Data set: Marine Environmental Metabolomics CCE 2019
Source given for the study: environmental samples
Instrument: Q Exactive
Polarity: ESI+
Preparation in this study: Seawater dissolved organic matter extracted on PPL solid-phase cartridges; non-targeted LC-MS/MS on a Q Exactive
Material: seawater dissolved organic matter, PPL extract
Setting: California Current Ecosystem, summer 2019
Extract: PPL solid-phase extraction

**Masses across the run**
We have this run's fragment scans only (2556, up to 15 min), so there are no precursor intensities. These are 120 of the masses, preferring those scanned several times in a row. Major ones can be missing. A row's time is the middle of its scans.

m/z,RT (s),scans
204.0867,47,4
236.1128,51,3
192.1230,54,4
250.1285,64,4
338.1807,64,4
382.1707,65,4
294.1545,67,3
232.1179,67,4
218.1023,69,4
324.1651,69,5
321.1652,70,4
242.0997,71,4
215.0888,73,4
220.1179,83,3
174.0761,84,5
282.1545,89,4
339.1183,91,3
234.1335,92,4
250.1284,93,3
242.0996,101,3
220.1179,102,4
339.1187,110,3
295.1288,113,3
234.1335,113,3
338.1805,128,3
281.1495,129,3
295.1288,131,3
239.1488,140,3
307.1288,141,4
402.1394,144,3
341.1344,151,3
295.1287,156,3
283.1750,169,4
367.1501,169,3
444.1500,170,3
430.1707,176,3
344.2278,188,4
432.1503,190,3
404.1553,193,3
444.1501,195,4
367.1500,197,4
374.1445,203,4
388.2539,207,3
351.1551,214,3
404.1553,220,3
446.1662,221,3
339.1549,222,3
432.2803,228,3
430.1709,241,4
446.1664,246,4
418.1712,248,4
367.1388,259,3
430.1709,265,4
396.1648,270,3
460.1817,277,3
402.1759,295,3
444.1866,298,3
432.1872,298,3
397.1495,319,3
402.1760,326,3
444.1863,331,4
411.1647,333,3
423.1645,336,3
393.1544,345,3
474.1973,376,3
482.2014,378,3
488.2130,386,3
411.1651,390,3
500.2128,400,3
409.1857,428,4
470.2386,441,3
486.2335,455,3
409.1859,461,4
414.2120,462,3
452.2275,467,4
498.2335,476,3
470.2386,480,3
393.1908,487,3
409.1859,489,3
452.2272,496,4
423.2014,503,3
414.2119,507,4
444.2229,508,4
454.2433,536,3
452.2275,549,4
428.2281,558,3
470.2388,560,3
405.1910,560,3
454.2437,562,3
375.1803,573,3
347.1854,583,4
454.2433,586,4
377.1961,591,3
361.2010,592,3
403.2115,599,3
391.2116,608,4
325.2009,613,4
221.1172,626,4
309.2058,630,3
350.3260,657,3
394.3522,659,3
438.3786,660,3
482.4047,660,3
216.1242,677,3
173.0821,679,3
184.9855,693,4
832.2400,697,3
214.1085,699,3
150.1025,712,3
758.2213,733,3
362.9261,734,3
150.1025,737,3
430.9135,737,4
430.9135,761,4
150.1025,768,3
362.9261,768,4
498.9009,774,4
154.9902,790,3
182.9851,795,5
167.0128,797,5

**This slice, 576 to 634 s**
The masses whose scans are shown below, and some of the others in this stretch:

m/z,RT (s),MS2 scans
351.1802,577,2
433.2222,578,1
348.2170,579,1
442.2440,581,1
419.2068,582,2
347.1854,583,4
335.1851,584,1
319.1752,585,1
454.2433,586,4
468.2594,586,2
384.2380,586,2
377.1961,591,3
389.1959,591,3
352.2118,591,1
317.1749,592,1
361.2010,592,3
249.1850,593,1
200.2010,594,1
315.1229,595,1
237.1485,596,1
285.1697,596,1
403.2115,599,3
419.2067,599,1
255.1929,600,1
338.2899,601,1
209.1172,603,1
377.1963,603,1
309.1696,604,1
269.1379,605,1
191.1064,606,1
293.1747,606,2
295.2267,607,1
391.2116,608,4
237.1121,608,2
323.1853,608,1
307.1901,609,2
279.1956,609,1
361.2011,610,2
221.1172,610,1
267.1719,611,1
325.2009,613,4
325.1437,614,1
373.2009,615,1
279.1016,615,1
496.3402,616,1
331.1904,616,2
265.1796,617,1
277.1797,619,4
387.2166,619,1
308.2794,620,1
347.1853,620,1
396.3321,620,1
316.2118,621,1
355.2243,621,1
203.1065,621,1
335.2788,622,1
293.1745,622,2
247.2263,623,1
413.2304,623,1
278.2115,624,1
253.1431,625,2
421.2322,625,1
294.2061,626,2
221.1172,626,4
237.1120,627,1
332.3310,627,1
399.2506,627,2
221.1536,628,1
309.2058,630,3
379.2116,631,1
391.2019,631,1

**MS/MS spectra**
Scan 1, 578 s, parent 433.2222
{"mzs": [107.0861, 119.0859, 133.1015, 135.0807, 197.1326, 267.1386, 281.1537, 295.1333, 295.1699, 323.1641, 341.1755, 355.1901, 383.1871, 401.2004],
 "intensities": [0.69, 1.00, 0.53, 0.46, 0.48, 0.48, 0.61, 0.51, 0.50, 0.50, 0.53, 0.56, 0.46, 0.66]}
The ion is C24H33O7+.
Fragment ions: 383.1871: C23H27O5+ | 341.1755: C21H25O4+ loss of C3H8O3 | 323.1641: C21H23O3+ | 295.1699: C20H23O2+ | 281.1537: C19H21O2+ | 267.1386: C18H19O2+ | 197.1326: C15H17+ | 135.0807: C9H11O+ | 133.1015: C10H13+ | 119.0859: C9H11+ | 107.0861: C8H11+

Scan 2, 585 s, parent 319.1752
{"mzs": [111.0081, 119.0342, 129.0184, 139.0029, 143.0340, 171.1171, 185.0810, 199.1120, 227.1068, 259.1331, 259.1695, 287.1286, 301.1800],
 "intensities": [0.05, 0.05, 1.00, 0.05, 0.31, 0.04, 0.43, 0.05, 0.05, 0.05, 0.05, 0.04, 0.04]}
Likely formula C15H26O7 ([M+H]+, ion C15H27O7+). Likely class: Carboxylic acids and derivatives.
Ranked candidates for C15H26O7 [M+H]+: CCCCOC(=O)CC(O)(CC(=O)OCCCC)C(=O)OC (in silico) 0.12 | CCCCOC(=O)CC(O)(CC(=O)OC)C(=O)OCCCC (in silico) 0.07 | CCCCOC(CC(=O)OC)(CC(=O)OCCC)C(=O)OC 0.03 | something else 0.78
Fragment ions: 199.1120: C14H15O+ | 185.0810: C9H13O4+ | 171.1171: C13H15+ | 143.0340: C6H7O4+ | 129.0184: C5H5O4+ | 119.0342: C4H7O4+ | 111.0081: C5H3O3+

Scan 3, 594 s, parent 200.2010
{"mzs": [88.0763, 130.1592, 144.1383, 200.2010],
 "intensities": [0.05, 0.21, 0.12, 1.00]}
Likely formula C12H25NO ([M+H]+, ion C12H26NO+).
Ranked candidates for C12H25NO [M+H]+: N,N-dibutylbutanamide, CCCCN(CCCC)C(=O)CCC 0.28 | N,N-dibutyl-2-methylpropanamide, CCCCN(CCCC)C(=O)C(C)C 0.14 | something else 0.58
Fragment ions: 200.2010: C12H26NO+ (precursor) | 144.1383: C8H18NO+ loss of C4H8 | 130.1592: C8H20N+ loss of C4H6O | 88.0763: C4H10NO+

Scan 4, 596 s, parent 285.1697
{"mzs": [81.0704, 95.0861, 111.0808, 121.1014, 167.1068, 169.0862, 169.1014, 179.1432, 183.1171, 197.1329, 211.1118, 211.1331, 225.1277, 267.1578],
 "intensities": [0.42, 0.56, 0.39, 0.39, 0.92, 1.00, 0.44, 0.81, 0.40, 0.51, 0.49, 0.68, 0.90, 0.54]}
Likely formula C15H24O5 ([M+H]+, ion C15H25O5+).
Fragment ions: 211.1331: C12H19O3+ loss of C3H6O2 | 183.1171: C14H15+ | 179.1432: C12H19O+ | 169.1014: C13H13+ | 169.0862: C9H13O3+ | 167.1068: C10H15O2+ | 121.1014: C9H13+ | 111.0808: C7H11O+ | 95.0861: C7H11+ | 81.0704: C6H9+

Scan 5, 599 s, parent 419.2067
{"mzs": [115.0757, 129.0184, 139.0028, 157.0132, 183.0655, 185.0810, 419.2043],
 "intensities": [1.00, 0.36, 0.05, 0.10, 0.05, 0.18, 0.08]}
The ion is C23H31O7+. This scan alone may not settle the call.
Fragment ions: 419.2043: C23H31O7+ (precursor) | 185.0810: C9H13O4+ | 183.0655: C9H11O4+ | 157.0132: C6H5O5+ | 129.0184: C5H5O4+ | 115.0757: C6H11O2+

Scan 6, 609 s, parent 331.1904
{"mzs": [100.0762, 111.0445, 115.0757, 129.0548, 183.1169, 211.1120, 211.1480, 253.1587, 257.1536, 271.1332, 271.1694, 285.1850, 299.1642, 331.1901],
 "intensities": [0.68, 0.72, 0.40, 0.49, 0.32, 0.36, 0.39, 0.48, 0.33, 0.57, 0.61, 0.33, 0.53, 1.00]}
The ion is C20H27O4+.
Fragment ions: 331.1901: C20H27O4+ (precursor) | 299.1642: C19H23O3+ loss of CH4O | 285.1850: C19H25O2+ loss of CH2O2 | 271.1694: C18H23O2+ loss of C2H4O2 | 271.1332: C17H19O3+ loss of C3H8O | 257.1536: C17H21O2+ loss of C3H6O2 | 253.1587: C18H21O+ loss of C2H6O3 | 211.1480: C16H19+ | 211.1120: C15H15O+ | 183.1169: C14H15+ | 129.0548: C6H9O3+ | 115.0757: C6H11O2+ | 111.0445: C6H7O2+

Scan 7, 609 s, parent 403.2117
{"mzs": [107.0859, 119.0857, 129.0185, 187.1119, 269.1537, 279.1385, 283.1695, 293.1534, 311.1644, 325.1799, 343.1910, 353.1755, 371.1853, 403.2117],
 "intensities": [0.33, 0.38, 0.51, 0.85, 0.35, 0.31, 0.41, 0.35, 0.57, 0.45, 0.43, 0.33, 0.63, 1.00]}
The ion is C23H31O6+.
Fragment ions: 403.2117: C23H31O6+ (precursor) | 371.1853: C22H27O5+ loss of CH4O | 353.1755: C22H25O4+ | 343.1910: C21H27O4+ loss of C2H4O2 | 325.1799: C21H25O3+ loss of C2H6O3 | 311.1644: C20H23O3+ loss of C3H8O3 | 283.1695: C19H23O2+ | 269.1537: C18H21O2+ | 187.1119: C13H15O+ | 129.0185: C5H5O4+ | 119.0857: C9H11+ | 107.0859: C8H11+

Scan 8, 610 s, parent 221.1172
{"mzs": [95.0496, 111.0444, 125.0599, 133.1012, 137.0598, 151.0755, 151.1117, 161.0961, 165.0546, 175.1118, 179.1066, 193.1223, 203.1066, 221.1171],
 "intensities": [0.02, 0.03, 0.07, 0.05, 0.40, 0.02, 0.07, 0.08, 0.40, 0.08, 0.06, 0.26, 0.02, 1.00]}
The ion is C13H17O3+.
Fragment ions: 221.1171: C13H17O3+ (precursor) | 203.1066: C13H15O2+ loss of H2O | 193.1223: C12H17O2+ loss of CO | 179.1066: C11H15O2+ loss of C2H2O | 175.1118: C12H15O+ loss of CH2O2 | 165.0546: C9H9O3+ loss of C4H8 | 161.0961: C11H13O+ loss of C2H4O2 | 151.1117: C10H15O+ loss of C3H2O2 | 151.0755: C9H11O2+ loss of C4H6O | 137.0598: C8H9O2+ loss of C5H8O | 133.1012: C10H13+ loss of C3H4O3 | 125.0599: C7H9O2+ loss of C6H8O | 111.0444: C6H7O2+ | 95.0496: C6H7O+

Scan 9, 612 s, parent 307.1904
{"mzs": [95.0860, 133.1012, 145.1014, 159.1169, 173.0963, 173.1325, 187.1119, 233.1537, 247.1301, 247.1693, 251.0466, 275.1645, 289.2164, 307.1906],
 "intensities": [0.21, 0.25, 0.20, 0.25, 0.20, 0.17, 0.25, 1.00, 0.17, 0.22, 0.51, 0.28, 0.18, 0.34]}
The ion is C18H27O4+.
Fragment ions: 307.1906: C18H27O4+ (precursor) | 275.1645: C17H23O3+ loss of CH4O | 247.1693: C16H23O2+ loss of C2H4O2 | 233.1537: C15H21O2+ loss of C3H6O2 | 187.1119: C13H15O+ | 173.1325: C13H17+ | 173.0963: C12H13O+ | 159.1169: C12H15+ | 145.1014: C11H13+ | 133.1012: C10H13+ | 95.0860: C7H11+

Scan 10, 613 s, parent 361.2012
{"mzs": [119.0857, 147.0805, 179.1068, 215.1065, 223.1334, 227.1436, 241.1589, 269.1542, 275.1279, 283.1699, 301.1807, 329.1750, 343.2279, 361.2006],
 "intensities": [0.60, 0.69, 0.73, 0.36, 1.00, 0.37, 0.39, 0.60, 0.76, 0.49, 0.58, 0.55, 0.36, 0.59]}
The ion is C21H29O5+.
Fragment ions: 361.2006: C21H29O5+ (precursor) | 329.1750: C20H25O4+ loss of CH4O | 301.1807: C19H25O3+ loss of C2H4O2 | 283.1699: C19H23O2+ loss of C2H6O3 | 275.1279: C16H19O4+ loss of C5H10O | 269.1542: C18H21O2+ loss of C3H8O3 | 241.1589: C17H21O+ | 227.1436: C16H19O+ | 223.1334: C13H19O3+ | 215.1065: C14H15O2+ | 179.1068: C11H15O2+ | 147.0805: C10H11O+ | 119.0857: C9H11+

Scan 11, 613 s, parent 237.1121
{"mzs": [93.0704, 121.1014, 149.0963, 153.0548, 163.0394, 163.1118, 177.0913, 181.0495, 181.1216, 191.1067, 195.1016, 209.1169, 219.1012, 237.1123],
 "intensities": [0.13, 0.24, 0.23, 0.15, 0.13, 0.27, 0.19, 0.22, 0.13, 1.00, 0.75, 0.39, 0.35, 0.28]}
The ion is C13H17O4+.
Fragment ions: 237.1123: C13H17O4+ (precursor) | 195.1016: C11H15O3+ loss of C2H2O | 191.1067: C12H15O2+ loss of CH2O2 | 181.0495: C9H9O4+ loss of C4H8 | 177.0913: C11H13O2+ loss of C2H4O2 | 163.1118: C11H15O+ loss of C2H2O3 | 163.0394: C9H7O3+ loss of C4H10O | 153.0548: C8H9O3+ loss of C5H8O | 149.0963: C10H13O+ loss of C3H4O3 | 121.1014: C9H13+ | 93.0704: C7H9+

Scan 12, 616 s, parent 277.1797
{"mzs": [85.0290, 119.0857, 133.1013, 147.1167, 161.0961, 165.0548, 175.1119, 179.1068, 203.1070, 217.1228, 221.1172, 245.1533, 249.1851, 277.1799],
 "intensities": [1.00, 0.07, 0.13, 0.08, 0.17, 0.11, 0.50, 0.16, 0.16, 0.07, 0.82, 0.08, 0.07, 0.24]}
The ion is C17H25O3+.
Fragment ions: 277.1799: C17H25O3+ (precursor) | 249.1851: C16H25O2+ loss of CO | 221.1172: C13H17O3+ loss of C4H8 | 217.1228: C14H17O2+ loss of C3H8O | 203.1070: C13H15O2+ loss of C4H10O | 179.1068: C11H15O2+ loss of C6H10O | 175.1119: C12H15O+ | 165.0548: C9H9O3+ | 161.0961: C11H13O+ | 147.1167: C11H15+ | 133.1013: C10H13+ | 119.0857: C9H11+ | 85.0290: C4H5O2+

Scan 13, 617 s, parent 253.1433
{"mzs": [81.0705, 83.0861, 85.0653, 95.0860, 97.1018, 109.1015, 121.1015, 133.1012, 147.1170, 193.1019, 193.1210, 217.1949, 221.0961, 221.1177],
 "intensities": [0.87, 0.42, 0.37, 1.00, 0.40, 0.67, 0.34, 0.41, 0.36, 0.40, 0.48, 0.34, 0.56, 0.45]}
The ion is C14H21O4+.
Fragment ions: 221.1177: C13H17O3+ loss of CH4O | 147.1170: C11H15+ | 133.1012: C10H13+ | 121.1015: C9H13+ | 109.1015: C8H13+ | 97.1018: C7H13+ | 95.0860: C7H11+ | 85.0653: C5H9O+ | 83.0861: C6H11+ | 81.0705: C6H9+

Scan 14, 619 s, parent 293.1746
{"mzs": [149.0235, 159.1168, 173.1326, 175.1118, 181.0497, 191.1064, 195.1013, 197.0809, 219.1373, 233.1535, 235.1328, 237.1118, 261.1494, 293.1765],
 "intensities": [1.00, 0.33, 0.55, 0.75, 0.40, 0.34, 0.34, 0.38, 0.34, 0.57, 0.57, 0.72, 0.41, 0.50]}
The ion is C17H25O4+.
Fragment ions: 293.1765: C17H25O4+ (precursor) | 261.1494: C16H21O3+ loss of CH4O | 235.1328: C14H19O3+ loss of C3H6O | 233.1535: C15H21O2+ loss of C2H4O2 | 197.0809: C10H13O4+ loss of C7H12 | 195.1013: C11H15O3+ loss of C6H10O | 191.1064: C12H15O2+ | 181.0497: C9H9O4+ | 175.1118: C12H15O+ | 173.1326: C13H17+ | 159.1168: C12H15+ | 149.0235: C8H5O3+

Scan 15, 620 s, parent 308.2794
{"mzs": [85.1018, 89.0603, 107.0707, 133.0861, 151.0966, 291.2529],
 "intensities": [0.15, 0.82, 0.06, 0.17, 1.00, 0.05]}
Tentatively 2-[2-(2-decoxyethoxy)ethoxy]ethanol, CCCCCCCCCCOCCOCCOCCO or a related isomer (C16H34O4, [M+NH4]+). Likely class: Organooxygen compounds.
Fragment ions: 291.2529: C16H35O4+ loss of NH3 | 151.0966: C6H15O4+ | 107.0707: C4H11O3+ | 85.1018: C6H13+

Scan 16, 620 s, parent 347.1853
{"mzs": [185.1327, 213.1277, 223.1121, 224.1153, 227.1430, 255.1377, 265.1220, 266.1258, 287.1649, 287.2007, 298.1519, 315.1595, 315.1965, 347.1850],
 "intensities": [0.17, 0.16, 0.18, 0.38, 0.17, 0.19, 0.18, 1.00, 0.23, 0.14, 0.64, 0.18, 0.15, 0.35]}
Ion formula probably C20H27O5+.

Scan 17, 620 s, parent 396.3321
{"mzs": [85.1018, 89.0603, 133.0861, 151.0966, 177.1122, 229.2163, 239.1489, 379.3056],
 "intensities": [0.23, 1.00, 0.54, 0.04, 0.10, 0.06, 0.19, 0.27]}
Tentatively 2-[2-[2-[2-(2-decoxyethoxy)ethoxy]ethoxy]ethoxy]ethanol, CCCCCCCCCCOCCOCCOCCOCCOCCO or a related isomer (C20H42O6, [M+NH4]+). Likely class: Organooxygen compounds.
Fragment ions: 379.3056: C20H43O6+ loss of NH3 | 239.1489: C10H23O6+ | 177.1122: C8H17O4+ | 151.0966: C6H15O4+ | 133.0861: C6H13O3+ | 89.0603: C4H9O2+ | 85.1018: C6H13+

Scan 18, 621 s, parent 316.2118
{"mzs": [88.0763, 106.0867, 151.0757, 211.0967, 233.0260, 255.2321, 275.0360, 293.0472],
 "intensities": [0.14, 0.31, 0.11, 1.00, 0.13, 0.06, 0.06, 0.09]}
Ion formula probably C16H30NO5+. Some main peaks are unassigned, so the spectrum may be mixed.

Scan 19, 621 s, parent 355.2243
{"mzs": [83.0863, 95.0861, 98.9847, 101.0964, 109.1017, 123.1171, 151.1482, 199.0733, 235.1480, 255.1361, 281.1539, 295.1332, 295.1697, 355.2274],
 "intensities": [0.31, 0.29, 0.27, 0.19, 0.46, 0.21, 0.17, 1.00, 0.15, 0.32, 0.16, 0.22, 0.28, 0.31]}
Likely formula C16H35O6P ([M+H]+, ion C16H36O6P+). Likely class: Organic phosphoric acids and derivatives. This scan alone may not settle the call.
Ranked candidates for C16H35O6P [M+H]+: CCCCOCCOP(=O)(OCCCC)OCCOCCCC (in silico) 0.18 | something else 0.82
Fragment ions: 355.2274: C16H36O6P+ (precursor) | 255.1361: C10H24O5P+ | 199.0733: C6H16O5P+ | 151.1482: C11H19+ | 123.1171: C9H15+ | 109.1017: C8H13+ | 101.0964: C6H13O+ | 98.9847: H4O4P+ | 95.0861: C7H11+ | 83.0863: C6H11+

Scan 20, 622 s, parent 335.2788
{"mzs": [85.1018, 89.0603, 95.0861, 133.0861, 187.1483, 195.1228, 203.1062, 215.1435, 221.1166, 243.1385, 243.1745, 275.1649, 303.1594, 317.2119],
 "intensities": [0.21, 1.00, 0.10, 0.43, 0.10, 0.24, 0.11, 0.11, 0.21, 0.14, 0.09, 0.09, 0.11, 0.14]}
Likely formula C18H38O5 ([M+H]+, ion C18H39O5+). Likely class: Organooxygen compounds. This scan alone may not settle the call.
Ranked candidates for C18H38O5 [M+H]+: 2-[2-[2-(2-decoxyethoxy)ethoxy]ethoxy]ethanol, CCCCCCCCCCOCCOCCOCCOCCO 0.16 | something else 0.84
Fragment ions: 195.1228: C8H19O5+ | 95.0861: C7H11+ | 85.1018: C6H13+

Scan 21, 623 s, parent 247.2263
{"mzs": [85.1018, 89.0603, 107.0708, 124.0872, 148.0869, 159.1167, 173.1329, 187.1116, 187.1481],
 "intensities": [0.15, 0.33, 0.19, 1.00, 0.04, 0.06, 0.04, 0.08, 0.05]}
Likely formula C14H30O3 ([M+H]+, ion C14H31O3+).

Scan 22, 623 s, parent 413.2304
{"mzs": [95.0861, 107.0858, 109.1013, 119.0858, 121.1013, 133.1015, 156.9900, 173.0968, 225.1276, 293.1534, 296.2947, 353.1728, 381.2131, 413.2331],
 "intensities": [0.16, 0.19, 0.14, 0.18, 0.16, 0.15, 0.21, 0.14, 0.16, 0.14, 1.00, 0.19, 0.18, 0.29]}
Likely formula C18H37O8P ([M+H]+, ion C18H38O8P+). This scan alone may not settle the call.
Ranked candidates for C18H37O8P [M+H]+: CCCCOCCOP(=O)(OCCOCCCC)OCC(=O)OCCCC (in silico) 0.14 | something else 0.86
Fragment ions: 413.2331: C18H38O8P+ (precursor) | 353.1728: C15H30O7P+ loss of C3H8O | 225.1276: C16H17O+ | 173.0968: C12H13O+ | 156.9900: C2H6O6P+ | 133.1015: C10H13+ | 121.1013: C9H13+ | 119.0858: C9H11+ | 109.1013: C8H13+ | 107.0858: C8H11+ | 95.0861: C7H11+

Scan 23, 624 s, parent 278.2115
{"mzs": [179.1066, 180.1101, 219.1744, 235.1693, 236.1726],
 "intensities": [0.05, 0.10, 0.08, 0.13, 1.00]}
Ion formula probably C17H28NO2+. Some main peaks are unassigned, so the spectrum may be mixed.

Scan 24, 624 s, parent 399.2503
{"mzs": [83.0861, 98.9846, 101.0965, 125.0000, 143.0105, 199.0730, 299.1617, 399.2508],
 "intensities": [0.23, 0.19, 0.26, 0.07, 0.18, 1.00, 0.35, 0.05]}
Level 2: Tri(butoxyethyl)phosphate | C18H39O7P | [M+H]+ | CCCCOCCOP(=O)(OCCOCCCC)OCCOCCCC. (Organic acids and derivatives / Organic phosphoric acids and derivatives).
Fragment ions: 399.2508: C18H40O7P+ (precursor) | 299.1617: C12H28O6P+ (*OP(=O)(OCCOCCCC)OCCOCCCC) | 199.0730: C6H16O5P+ | 143.0105: C2H8O5P+ | 125.0000: C2H6O4P+ | 101.0965: C6H13O+ (*CCOCCCC) | 98.9846: H4O4P+ | 83.0861: C6H11+

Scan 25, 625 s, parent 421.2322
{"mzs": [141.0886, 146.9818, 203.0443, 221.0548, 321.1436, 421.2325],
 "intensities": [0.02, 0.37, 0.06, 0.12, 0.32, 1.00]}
Appears at about the same time as scan 24, and the two masses fit one molecule, C18H39O7P, as [M+H]+ there and [M+Na]+ here. So this ion is probably C18H39NaO7P+.
Ranked candidates for C18H39O7P [M+Na]+: Tri(butoxyethyl)phosphate, CCCCOCCOP(=O)(OCCOCCCC)OCCOCCCC 0.17 | something else 0.83
Fragment ions: 421.2325: C18H39NaO7P+ (precursor) | 321.1436: C12H27NaO6P+ | 221.0548: C6H15NaO5P+ | 203.0443: C6H13NaO4P+ | 146.9818: C2H5NaO4P+ | 141.0886: C6H14NaO2+

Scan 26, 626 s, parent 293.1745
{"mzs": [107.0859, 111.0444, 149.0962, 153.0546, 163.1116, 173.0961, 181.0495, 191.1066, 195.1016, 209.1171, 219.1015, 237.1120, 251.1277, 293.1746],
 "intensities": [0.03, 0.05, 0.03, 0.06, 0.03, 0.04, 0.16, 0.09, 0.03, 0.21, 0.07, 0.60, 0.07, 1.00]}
Likely formula C17H24O4 ([M+H]+, ion C17H25O4+).
Fragment ions: 293.1746: C17H25O4+ (precursor) | 251.1277: C14H19O4+ loss of C3H6 | 237.1120: C13H17O4+ loss of C4H8 | 219.1015: C13H15O3+ loss of C4H10O | 209.1171: C12H17O3+ loss of C5H8O | 195.1016: C11H15O3+ loss of C6H10O | 191.1066: C12H15O2+ | 181.0495: C9H9O4+ | 173.0961: C12H13O+ | 163.1116: C11H15O+ | 153.0546: C8H9O3+ | 149.0962: C10H13O+ | 111.0444: C6H7O2+ | 107.0859: C8H11+

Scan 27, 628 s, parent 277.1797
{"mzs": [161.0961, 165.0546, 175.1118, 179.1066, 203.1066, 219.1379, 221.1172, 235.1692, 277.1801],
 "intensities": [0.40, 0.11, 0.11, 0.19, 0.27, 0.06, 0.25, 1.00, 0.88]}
The ion is C17H25O3+.
Fragment ions: 277.1801: C17H25O3+ (precursor) | 235.1692: C15H23O2+ loss of C2H2O | 221.1172: C13H17O3+ loss of C4H8 | 219.1379: C14H19O2+ loss of C3H6O | 203.1066: C13H15O2+ loss of C4H10O | 179.1066: C11H15O2+ loss of C6H10O | 175.1118: C12H15O+ | 165.0546: C9H9O3+ | 161.0961: C11H13O+

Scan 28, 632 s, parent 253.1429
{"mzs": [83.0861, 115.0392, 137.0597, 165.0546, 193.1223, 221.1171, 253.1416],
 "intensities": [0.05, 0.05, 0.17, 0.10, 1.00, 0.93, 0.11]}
Likely formula C14H20O4 ([M+H]+, ion C14H21O4+).
Ranked candidates for C14H20O4 [M+H]+: COC(=O)CCC(=O)C1=C(C)C(=O)CCC1(C)C (in silico) 0.09 | COC(=O)C1(C)CC2C(=O)CC1(C)C(=O)C2(C)C 0.07 | something else 0.84
Fragment ions: 253.1416: C14H21O4+ (precursor) | 221.1171: C13H17O3+ loss of CH4O | 193.1223: C12H17O2+ loss of C2H4O2 | 165.0546: C9H9O3+ loss of C5H12O | 137.0597: C8H9O2+ | 115.0392: C5H7O3+ | 83.0861: C6H11+

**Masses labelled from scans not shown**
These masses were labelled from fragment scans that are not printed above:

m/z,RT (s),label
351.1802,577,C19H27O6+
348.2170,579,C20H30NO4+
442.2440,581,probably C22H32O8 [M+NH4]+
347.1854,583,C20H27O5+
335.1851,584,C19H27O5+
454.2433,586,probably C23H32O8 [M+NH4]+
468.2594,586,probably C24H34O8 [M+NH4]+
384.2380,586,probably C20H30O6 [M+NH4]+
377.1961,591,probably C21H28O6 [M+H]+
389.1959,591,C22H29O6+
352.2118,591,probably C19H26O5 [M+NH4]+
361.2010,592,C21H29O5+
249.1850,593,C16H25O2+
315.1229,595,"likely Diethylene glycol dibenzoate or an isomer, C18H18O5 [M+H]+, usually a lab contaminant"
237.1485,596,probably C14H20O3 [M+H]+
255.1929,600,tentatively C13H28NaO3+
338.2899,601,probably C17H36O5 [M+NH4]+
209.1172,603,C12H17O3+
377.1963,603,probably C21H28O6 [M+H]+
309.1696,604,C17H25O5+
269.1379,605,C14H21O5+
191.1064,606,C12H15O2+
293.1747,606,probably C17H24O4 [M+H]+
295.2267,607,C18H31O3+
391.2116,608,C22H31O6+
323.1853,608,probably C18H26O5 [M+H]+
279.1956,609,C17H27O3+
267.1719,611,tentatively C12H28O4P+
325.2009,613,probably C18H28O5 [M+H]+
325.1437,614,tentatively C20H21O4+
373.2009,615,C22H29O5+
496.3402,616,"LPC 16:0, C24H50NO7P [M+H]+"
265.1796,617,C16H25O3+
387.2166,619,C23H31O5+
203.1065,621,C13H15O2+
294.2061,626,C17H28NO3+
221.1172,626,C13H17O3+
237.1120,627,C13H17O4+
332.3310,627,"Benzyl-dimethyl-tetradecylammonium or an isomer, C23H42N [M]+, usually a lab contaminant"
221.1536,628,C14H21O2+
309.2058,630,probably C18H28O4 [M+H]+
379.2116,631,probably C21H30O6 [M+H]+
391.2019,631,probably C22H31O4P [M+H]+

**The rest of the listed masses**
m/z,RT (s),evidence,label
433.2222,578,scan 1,C24H33O7+
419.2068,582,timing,probably [M+H-H2O]+ of the molecule that gives 454.2433 (C23H32O8)
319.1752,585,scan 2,probably C15H26O7 [M+H]+
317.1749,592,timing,probably [M+H-H2O]+ of the molecule that gives 352.2118 (C19H26O5)
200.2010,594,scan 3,probably C12H25NO [M+H]+
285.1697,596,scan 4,probably C15H24O5 [M+H]+
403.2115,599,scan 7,C23H31O6+
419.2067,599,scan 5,probably C23H31O7+
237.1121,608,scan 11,C13H17O4+
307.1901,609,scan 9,C18H27O4+
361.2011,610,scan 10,C21H29O5+
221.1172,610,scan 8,C13H17O3+
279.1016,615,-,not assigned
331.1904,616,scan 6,C20H27O4+
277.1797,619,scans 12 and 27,C17H25O3+
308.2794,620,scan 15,"tentatively 2-[2-(2-decoxyethoxy)ethoxy]ethanol or an isomer, C16H34O4 [M+NH4]+, usually a lab contaminant"
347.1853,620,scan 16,tentatively C20H27O5+
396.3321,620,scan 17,"tentatively 2-[2-[2-[2-(2-decoxyethoxy)ethoxy]ethoxy]ethoxy]ethanol or an isomer, C20H42O6 [M+NH4]+, usually a lab contaminant"
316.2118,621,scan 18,tentatively C16H30NO5+ (the spectrum may be mixed)
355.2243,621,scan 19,probably C16H35O6P [M+H]+
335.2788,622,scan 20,probably C18H38O5 [M+H]+
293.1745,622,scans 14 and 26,probably C17H24O4 [M+H]+
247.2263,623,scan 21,probably C14H30O3 [M+H]+
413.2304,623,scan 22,probably C18H37O8P [M+H]+
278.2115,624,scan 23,tentatively C17H28NO2+ (the spectrum may be mixed)
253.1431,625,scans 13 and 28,probably C14H20O4 [M+H]+
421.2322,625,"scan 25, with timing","probably [M+Na]+ of the molecule that gives 399.2506 (putatively Tri(butoxyethyl)phosphate), usually a lab contaminant"
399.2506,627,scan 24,"putatively Tri(butoxyethyl)phosphate, C18H39O7P [M+H]+, usually a lab contaminant"

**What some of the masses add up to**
- At 586 s, 2 masses probably come from one molecule, C23H32O8: 454.2433 [M+NH4]+ and 419.2068 [M+H-H2O]+.
- At 591 s, 2 masses probably come from one molecule, C19H26O5: 352.2118 [M+NH4]+ and 317.1749 [M+H-H2O]+.
- At 627 s, 2 masses probably come from one molecule, putatively Tri(butoxyethyl)phosphate (C18H39O7P), usually a lab contaminant: 399.2506 [M+H]+ and 421.2322 [M+Na]+.